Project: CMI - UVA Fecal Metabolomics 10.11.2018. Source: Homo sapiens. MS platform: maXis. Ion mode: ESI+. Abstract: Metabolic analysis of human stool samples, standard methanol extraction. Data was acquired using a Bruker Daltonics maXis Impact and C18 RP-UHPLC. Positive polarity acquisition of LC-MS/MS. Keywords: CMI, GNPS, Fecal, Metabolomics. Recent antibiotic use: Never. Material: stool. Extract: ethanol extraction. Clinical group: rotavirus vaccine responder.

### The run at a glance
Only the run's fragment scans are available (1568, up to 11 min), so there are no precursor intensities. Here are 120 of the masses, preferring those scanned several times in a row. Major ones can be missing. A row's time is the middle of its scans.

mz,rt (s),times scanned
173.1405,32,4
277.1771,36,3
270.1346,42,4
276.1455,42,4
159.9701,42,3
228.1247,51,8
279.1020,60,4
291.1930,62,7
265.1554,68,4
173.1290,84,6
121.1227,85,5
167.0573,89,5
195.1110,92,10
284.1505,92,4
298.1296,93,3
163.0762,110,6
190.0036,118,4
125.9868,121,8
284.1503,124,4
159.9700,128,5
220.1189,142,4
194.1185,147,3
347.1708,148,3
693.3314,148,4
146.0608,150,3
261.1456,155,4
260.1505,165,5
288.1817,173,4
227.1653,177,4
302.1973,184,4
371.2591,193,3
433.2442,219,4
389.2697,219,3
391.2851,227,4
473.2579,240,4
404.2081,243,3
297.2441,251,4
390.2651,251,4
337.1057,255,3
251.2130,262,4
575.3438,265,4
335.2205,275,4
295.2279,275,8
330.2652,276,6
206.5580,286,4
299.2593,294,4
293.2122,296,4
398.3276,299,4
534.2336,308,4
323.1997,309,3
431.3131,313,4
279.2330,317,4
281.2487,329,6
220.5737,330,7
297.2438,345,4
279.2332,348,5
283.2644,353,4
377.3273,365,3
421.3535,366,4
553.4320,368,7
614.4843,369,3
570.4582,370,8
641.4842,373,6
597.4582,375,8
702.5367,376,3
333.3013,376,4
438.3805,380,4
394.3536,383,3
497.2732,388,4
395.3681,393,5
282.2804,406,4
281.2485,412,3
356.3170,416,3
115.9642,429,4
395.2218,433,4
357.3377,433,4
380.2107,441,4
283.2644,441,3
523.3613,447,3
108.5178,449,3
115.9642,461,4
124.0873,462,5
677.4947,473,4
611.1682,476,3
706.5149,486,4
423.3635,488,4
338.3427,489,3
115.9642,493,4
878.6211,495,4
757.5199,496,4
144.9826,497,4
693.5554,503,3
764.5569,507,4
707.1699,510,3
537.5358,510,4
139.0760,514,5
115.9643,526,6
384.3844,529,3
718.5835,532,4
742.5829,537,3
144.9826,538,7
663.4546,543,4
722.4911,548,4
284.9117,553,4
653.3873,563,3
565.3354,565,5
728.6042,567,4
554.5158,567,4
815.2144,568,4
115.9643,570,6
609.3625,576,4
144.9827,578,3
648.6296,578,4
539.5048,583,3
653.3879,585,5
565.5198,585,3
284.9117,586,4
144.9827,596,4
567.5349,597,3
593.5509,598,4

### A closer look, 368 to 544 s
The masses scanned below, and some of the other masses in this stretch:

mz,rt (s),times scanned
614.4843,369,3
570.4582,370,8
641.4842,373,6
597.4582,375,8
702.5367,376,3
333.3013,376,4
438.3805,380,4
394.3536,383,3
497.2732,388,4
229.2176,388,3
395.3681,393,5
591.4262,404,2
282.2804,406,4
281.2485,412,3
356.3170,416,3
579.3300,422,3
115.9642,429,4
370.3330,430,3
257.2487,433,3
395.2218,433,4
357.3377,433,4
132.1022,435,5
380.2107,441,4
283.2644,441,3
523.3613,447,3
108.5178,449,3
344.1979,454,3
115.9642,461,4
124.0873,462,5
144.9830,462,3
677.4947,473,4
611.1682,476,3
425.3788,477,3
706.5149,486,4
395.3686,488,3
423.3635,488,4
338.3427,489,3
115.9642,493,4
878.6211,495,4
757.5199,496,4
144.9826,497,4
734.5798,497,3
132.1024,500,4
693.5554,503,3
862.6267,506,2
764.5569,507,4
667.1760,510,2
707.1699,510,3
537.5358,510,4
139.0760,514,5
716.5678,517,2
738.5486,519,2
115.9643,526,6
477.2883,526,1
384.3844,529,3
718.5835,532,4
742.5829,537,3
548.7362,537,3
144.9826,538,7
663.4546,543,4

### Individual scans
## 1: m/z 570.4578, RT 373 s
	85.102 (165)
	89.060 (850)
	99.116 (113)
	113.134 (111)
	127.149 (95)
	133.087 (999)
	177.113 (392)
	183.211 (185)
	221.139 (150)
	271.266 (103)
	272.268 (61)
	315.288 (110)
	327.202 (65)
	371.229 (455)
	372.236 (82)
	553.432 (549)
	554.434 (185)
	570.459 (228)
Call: Likely formula C29H60O9 ([M+NH4]+, ion C29H64NO9+). (p = 0.95). Likely class: Organooxygen compounds.
Ranked candidates for C29H60O9 [M+NH4]+: CCCCCCCCCCCCCOCCOCCOCCOCCOCCOCCOCCOCCO 33%; CC(C)CCCCCCCCCCOCCOCCOCCOCCOCCOCCOCCOCCO 7%; something else 60%
Fragment ions: 570.459: C29H64NO9+ precursor; 553.432: C29H61O9+ (loss of NH3); 371.229: C16H35O9+; 327.202: C14H31O8+; 271.266: C17H35O2+; 221.139: C10H21O5+; 183.211: C13H27+; 177.113: C8H17O4+; 133.087: C6H13O3+; 127.149: C9H19+; 113.134: C8H17+; 99.116: C7H15+; 89.060: C4H9O2+; 85.102: C6H13+

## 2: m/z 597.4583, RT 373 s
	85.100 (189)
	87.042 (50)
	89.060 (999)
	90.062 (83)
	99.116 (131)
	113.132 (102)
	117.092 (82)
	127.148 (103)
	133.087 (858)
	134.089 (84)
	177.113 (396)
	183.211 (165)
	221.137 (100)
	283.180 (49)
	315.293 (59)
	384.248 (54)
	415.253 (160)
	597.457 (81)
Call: Likely formula C31H64O10 ([M+H]+, ion C31H65O10+). (p = 0.98). Likely class: Organooxygen compounds.
Ranked candidates for C31H64O10 [M+H]+: CCCCCCCCCCCCCOCCOCCOCCOCCOCCOCCOCCOCCOCCO 26%; CC(C)CCCCCCCCCCOCCOCCOCCOCCOCCOCCOCCOCCOCCO 4%; CCCCCCCCCCC(C)COCCOCCOCCOCCOCCOCCOCCOCCOCCO 3%; something else 67%
Fragment ions: 597.457: C31H65O10+ precursor; 415.253: C18H39O10+; 183.211: C13H27+; 177.113: C8H17O4+; 133.087: C6H13O3+; 127.148: C9H19+; 117.092: C6H13O2+; 113.132: C8H17+; 89.060: C4H9O2+

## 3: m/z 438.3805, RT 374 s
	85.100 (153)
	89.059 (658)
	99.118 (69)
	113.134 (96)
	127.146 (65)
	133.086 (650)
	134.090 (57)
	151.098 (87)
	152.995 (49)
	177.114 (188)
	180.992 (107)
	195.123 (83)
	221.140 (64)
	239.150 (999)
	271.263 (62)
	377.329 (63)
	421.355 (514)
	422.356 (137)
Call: Likely formula C23H48O6 ([M+NH4]+, ion C23H52NO6+). (p = 0.98). Likely class: Organooxygen compounds.
Fragment ions: 421.355: C23H49O6+ (loss of NH3); 377.329: C21H45O5+ (loss of C2H7NO); 239.150: C10H23O6+; 195.123: C8H19O5+

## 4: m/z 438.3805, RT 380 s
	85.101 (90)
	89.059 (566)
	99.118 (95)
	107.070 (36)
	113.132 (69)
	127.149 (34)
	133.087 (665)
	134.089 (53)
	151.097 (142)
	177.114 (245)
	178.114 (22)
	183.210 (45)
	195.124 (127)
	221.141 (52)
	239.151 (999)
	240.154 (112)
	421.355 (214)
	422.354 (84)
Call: Likely formula C23H48O6 ([M+NH4]+, ion C23H52NO6+). (p = 0.98). Likely class: Organooxygen compounds.
Fragment ions: 421.355: C23H49O6+ (loss of NH3); 239.151: C10H23O6+; 195.124: C8H19O5+; 151.097: C6H15O4+; 99.118: C7H15+; 85.101: C6H13+

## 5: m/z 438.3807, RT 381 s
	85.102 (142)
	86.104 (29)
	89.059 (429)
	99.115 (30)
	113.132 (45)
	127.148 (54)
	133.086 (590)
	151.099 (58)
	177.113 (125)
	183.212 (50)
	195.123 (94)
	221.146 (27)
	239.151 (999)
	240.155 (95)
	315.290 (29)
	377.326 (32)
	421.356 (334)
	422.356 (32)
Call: Likely formula C23H48O6 ([M+NH4]+, ion C23H52NO6+). (p = 0.98). Likely class: Organooxygen compounds.
Fragment ions: 421.356: C23H49O6+ (loss of NH3); 239.151: C10H23O6+; 195.123: C8H19O5+; 183.212: C13H27+; 127.148: C9H19+; 113.132: C8H17+; 85.102: C6H13+

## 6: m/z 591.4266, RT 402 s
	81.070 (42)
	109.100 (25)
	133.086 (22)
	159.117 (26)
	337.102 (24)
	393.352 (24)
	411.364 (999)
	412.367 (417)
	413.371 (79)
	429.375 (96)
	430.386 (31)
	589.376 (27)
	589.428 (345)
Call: Likely formula C35H58O7 ([M+H]+, ion C35H59O7+). (p = 0.93).
Ranked candidates for C35H58O7 [M+H]+: CCC(CCC(C)C1CCC2C3C(=O)C=C4CC(OC5OC(CO)C(O)C(O)C5O)CCC4(C)C3CCC12C)C(C)C 47%; something else 53%
Fragment ions: 429.375: C29H49O2+; 411.364: C29H47O+; 81.070: C6H9+

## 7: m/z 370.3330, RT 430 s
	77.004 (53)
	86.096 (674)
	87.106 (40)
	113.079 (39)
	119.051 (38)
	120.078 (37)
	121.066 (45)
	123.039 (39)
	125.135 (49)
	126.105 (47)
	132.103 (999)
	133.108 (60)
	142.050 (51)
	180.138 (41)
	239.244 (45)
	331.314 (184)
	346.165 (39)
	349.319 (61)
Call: Composition C22H44NO3+; not identified further. (p = 1.00).
Fragment ions: 180.138: C11H18NO+; 132.103: C6H14NO2+; 86.096: C5H12N+

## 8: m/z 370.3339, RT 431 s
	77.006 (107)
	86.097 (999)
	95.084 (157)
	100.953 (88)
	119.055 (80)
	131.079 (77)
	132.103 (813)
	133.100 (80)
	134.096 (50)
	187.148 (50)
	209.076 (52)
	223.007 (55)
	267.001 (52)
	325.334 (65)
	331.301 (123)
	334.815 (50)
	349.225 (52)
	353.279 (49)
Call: Composition C22H44NO3+; not identified further. (p = 1.00).
Fragment ions: 187.148: C14H19+; 134.096: C9H12N+; 132.103: C6H14NO2+; 86.097: C5H12N+

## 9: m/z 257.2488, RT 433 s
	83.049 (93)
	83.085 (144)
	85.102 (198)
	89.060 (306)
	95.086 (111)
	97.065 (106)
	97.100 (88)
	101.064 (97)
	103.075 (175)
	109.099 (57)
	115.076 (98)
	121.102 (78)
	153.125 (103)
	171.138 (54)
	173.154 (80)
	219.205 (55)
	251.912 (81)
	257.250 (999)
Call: Composition C16H33O2+; not identified further. (p = 1.00). Likely class: Fatty Acyls.
Ranked candidates for C16H32O2 [M+H]+: Methyl pentadecanoate, CCCCCCCCCCCCCCC(=O)OC 25%; Palmitic acid, CCCCCCCCCCCCCCCC(=O)O 9%; Ethyl myristate, CCCCCCCCCCCCCC(=O)OCC 4%; something else 62%
Fragment ions: 257.250: C16H33O2+ precursor; 173.154: C10H21O2+ (loss of C6H12); 171.138: C10H19O2+ (loss of C6H14); 121.102: C9H13+; 115.076: C6H11O2+; 103.075: C5H11O2+; 97.065: C6H9O+; 95.086: C7H11+; 85.102: C6H13+; 83.085: C6H11+; 83.049: C5H7O+

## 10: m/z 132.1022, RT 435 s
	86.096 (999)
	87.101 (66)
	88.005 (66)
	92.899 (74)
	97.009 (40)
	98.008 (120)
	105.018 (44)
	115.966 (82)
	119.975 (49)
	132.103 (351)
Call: Likely formula C6H13NO2 ([M+H]+, ion C6H14NO2+). (p = 0.99). Likely class: Carboxylic acids and derivatives.
Ranked candidates for C6H13NO2 [M+H]+: Leucine, CC(C)CC(N)C(=O)O 26%; Isoleucine, CCC(C)C(N)C(=O)O 7%; something else 67%
Fragment ions: 132.103: C6H14NO2+ precursor; 86.096: C5H12N+ (loss of CH2O2)

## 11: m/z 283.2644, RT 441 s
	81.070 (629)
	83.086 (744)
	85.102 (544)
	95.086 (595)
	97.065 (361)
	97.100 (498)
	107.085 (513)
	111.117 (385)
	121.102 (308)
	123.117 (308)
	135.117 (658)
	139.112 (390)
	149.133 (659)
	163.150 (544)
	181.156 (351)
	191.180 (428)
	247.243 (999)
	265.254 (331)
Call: Composition C18H35O2+; not identified further. (p = 1.00).
Fragment ions: 265.254: C18H33O+ (loss of H2O); 247.243: C18H31+ (loss of 2 H2O); 149.133: C11H17+; 139.112: C9H15O+; 135.117: C10H15+; 123.117: C9H15+; 121.102: C9H13+; 111.117: C8H15+; 107.085: C8H11+; 97.065: C6H9O+; 95.086: C7H11+; 85.102: C6H13+; 83.086: C6H11+; 81.070: C6H9+

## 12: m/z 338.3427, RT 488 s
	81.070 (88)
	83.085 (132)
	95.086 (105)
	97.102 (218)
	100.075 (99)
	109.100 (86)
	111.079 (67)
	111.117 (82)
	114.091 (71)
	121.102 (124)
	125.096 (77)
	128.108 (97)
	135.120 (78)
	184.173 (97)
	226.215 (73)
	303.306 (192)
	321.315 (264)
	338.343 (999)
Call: Likely formula C22H43NO ([M+H]+, ion C22H44NO+). (p = 0.96). Likely class: Fatty Acyls.
Fragment ions: 338.343: C22H44NO+ precursor; 321.315: C22H41O+ (loss of NH3); 303.306: C22H39+ (loss of H2O + NH3); 125.096: C8H13O+; 121.102: C9H13+; 114.091: C6H12NO+; 111.117: C8H15+; 97.102: C7H13+; 95.086: C7H11+; 83.085: C6H11+; 81.070: C6H9+

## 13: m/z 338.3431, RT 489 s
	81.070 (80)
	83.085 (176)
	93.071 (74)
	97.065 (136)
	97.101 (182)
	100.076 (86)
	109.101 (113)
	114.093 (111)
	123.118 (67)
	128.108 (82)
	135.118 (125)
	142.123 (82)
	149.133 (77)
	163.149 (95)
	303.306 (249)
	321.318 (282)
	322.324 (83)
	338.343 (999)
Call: Likely formula C22H43NO ([M+H]+, ion C22H44NO+). (p = 0.96). Likely class: Fatty Acyls.
Fragment ions: 338.343: C22H44NO+ precursor; 321.318: C22H41O+ (loss of NH3); 303.306: C22H39+ (loss of H2O + NH3); 163.149: C12H19+; 149.133: C11H17+; 142.123: C8H16NO+; 135.118: C10H15+; 128.108: C7H14NO+; 123.118: C9H15+; 109.101: C8H13+; 100.076: C5H10NO+; 97.101: C7H13+; 97.065: C6H9O+; 93.071: C7H9+; 81.070: C6H9+

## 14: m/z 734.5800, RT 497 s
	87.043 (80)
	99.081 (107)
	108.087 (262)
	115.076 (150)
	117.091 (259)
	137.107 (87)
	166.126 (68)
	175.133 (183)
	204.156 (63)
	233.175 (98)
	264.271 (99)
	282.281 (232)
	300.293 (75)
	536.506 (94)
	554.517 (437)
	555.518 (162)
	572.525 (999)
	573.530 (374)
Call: Likely formula C40H79NO10 ([M+H]+, ion C40H80NO10+). (p = 0.95).
Fragment ions: 572.525: C34H70NO5+; 554.517: C34H68NO4+; 536.506: C34H66NO3+; 282.281: C18H36NO+; 264.271: C18H34N+; 233.175: C12H25O4+; 175.133: C9H19O3+; 117.091: C6H13O2+; 115.076: C6H11O2+; 99.081: C6H11O+; 87.043: C4H7O2+

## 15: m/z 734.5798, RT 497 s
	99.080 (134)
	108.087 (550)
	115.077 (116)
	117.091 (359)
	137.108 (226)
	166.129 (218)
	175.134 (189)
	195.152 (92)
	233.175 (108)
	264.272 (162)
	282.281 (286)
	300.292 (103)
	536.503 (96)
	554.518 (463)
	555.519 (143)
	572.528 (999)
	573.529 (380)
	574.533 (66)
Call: Likely formula C40H79NO10 ([M+H]+, ion C40H80NO10+). (p = 0.95).
Fragment ions: 572.528: C34H70NO5+; 554.518: C34H68NO4+; 536.503: C34H66NO3+; 300.292: C18H38NO2+; 282.281: C18H36NO+; 233.175: C12H25O4+; 175.134: C9H19O3+; 117.091: C6H13O2+; 115.077: C6H11O2+; 99.080: C6H11O+

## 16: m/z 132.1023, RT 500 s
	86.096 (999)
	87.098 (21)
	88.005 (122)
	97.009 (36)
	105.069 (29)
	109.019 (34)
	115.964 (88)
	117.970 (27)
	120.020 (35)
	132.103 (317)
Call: Likely formula C6H13NO2 ([M+H]+, ion C6H14NO2+). (p = 0.97). Likely class: Carboxylic acids and derivatives.
Ranked candidates for C6H13NO2 [M+H]+: Leucine, CC(C)CC(N)C(=O)O 13%; Isoleucine, CCC(C)C(N)C(=O)O 6%; Norleucine, CCCCC(N)C(=O)O 4%; something else 77%
Fragment ions: 132.103: C6H14NO2+ precursor; 86.096: C5H12N+ (loss of CH2O2)

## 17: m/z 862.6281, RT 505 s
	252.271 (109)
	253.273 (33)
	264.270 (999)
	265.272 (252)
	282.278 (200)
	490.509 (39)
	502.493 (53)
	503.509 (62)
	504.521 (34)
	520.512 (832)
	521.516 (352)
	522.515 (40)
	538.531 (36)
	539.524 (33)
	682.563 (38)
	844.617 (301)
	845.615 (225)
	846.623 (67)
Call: Hex2Cer 18:1;O2/16:0, C46H87NO13, [M+H]+ (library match). Compound class: dihexosylceramide.
Fragment ions: 844.617: C46H86NO12+ (loss of H2O); 682.563: C40H76NO7+; 520.512: C34H66NO2+; 264.270: C18H34N+

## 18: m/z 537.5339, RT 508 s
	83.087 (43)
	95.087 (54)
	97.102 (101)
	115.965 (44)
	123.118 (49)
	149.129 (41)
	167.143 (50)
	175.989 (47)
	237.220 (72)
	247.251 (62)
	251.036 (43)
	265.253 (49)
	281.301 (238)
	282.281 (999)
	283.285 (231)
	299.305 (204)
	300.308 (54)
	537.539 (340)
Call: Likely formula C34H68N2O2 ([M+H]+, ion C34H69N2O2+). A better scan would help confirm this. (p = 0.74).
Ranked candidates for C34H68N2O2 [M+H]+: N-[2-(hexadecanoylamino)ethyl]hexadecanamide, CCCCCCCCCCCCCCCC(=O)NCCNC(=O)CCCCCCCCCCCCCCC 22%; 2-hexyl-N-[2-(2-hexyldecanoylamino)ethyl]decanamide, CCCCCCCCC(CCCCCC)C(=O)NCCNC(=O)C(CCCCCC)CCCCCCCC 4%; something else 74%
Fragment ions: 537.539: C34H69N2O2+ precursor; 282.281: C18H36NO+; 265.253: C18H33O+; 167.143: C11H19O+; 149.129: C6H17N2O2+; 123.118: C9H15+; 97.102: C7H13+; 83.087: C6H11+

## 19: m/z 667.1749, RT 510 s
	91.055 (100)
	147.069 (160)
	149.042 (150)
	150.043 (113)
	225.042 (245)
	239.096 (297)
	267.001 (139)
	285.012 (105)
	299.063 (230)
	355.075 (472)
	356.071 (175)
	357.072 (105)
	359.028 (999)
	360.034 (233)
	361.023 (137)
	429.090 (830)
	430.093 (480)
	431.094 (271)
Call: Reads as siloxane background ion. (p = 0.95)

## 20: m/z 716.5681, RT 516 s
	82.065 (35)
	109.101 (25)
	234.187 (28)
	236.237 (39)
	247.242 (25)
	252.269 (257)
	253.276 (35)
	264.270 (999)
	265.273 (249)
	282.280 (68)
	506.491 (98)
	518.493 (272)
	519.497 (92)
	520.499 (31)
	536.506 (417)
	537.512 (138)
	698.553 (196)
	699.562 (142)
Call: Level 3: C40H77NO9 | [M+H]+ | HexCer 34:1;O3 or isomer. Sum composition; the individual chains are not resolved. Compound class: hexosylceramide.
Fragment ions: 536.506: C34H66NO3+; 282.280: C18H36NO+; 264.270: C18H34N+; 252.269: C17H34N+

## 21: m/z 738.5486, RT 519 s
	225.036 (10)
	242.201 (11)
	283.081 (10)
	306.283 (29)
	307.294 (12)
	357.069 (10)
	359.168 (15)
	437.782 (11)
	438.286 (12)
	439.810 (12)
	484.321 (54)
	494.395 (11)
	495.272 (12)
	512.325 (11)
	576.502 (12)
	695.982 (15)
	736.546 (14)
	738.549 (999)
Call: Comes out with scan 20, and the two masses fit one molecule, C40H77NO9, as [M+H]+ there and [M+Na]+ here. So this ion is probably C40H77NNaO9+.

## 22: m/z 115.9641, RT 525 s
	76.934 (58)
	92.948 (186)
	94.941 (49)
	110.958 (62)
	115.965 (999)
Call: Reads as inorganic or metal-containing ion. (p = 0.65)

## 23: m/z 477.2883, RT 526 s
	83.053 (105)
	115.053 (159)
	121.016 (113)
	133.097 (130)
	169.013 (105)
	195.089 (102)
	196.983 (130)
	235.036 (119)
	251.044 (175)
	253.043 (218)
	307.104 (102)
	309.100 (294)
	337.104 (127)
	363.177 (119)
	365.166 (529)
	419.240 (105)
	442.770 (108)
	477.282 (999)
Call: Small ions: 133.097 C5H13N2O2+. Formula: undetermined. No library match.

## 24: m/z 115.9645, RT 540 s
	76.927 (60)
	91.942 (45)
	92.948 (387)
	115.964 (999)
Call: Reads as inorganic or metal-containing ion. A better scan would help confirm this. (p = 0.78)

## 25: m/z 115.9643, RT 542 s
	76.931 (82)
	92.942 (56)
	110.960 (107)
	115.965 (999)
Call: Reads as inorganic or metal-containing ion. A better scan would help confirm this. (p = 0.78)

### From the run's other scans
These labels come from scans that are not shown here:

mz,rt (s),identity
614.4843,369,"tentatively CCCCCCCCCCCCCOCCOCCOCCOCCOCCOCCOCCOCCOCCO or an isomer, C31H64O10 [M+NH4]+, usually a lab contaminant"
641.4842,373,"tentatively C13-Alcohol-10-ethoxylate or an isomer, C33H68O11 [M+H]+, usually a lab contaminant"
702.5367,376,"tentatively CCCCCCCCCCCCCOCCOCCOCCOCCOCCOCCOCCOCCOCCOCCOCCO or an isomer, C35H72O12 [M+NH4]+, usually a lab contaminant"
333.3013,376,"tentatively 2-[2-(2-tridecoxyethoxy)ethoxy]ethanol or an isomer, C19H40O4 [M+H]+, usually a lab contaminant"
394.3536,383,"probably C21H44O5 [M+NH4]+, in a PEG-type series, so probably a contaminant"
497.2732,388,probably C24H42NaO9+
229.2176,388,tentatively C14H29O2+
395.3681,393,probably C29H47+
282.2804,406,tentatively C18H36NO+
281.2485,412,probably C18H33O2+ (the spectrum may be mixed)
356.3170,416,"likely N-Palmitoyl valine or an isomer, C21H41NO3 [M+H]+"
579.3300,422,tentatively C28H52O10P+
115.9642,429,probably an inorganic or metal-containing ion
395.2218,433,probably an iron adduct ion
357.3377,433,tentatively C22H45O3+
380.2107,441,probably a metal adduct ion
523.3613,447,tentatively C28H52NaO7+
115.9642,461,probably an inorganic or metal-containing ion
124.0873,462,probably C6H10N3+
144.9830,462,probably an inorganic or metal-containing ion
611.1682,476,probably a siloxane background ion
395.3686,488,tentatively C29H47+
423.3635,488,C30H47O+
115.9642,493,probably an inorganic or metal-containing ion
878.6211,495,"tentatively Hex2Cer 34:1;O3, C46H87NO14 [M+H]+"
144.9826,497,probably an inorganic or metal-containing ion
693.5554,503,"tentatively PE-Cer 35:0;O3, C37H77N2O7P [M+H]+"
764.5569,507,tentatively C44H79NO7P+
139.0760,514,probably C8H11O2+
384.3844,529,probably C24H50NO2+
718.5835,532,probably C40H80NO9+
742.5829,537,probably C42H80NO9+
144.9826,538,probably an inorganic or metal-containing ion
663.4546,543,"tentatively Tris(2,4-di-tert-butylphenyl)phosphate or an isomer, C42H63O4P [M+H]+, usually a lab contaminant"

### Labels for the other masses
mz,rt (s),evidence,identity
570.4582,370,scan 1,"probably C29H60O9 [M+NH4]+, in a PEG-type series, so probably a contaminant"
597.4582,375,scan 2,"probably C31H64O10 [M+H]+, in a PEG-type series, so probably a contaminant"
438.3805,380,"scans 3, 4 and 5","probably C23H48O6 [M+NH4]+, in a PEG-type series, so probably a contaminant"
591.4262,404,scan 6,probably C35H58O7 [M+H]+
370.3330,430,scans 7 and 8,C22H44NO3+
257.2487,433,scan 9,C16H33O2+
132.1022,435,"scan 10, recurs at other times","probably C6H13NO2 [M+H]+ (perhaps background, or a peak's tail)"
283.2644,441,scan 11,C18H35O2+
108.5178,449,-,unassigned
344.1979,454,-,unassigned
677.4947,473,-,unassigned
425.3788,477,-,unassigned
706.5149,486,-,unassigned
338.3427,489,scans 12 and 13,probably C22H43NO [M+H]+
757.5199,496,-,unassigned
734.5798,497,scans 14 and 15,probably C40H79NO10 [M+H]+
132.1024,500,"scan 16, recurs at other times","probably C6H13NO2 [M+H]+ (perhaps background, or a peak's tail)"
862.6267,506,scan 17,"putatively Hex2Cer 18:1;O2/16:0, C46H87NO13 [M+H]+"
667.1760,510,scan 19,probably a siloxane background ion
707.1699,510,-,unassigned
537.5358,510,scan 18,probably C34H68N2O2 [M+H]+
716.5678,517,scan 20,"tentatively HexCer 34:1;O3 or an isomer, C40H77NO9 [M+H]+"
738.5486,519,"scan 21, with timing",probably [M+Na]+ of the molecule that gives 716.5678 (tentatively HexCer 34:1;O3 or an isomer)
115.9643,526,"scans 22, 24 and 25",probably an inorganic or metal-containing ion
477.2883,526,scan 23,unassigned
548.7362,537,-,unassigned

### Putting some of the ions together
- At 517 s, 2 masses probably come from one molecule, tentatively HexCer 34:1;O3 or an isomer (C40H77NO9): 716.5678 [M+H]+ and 738.5486 [M+Na]+.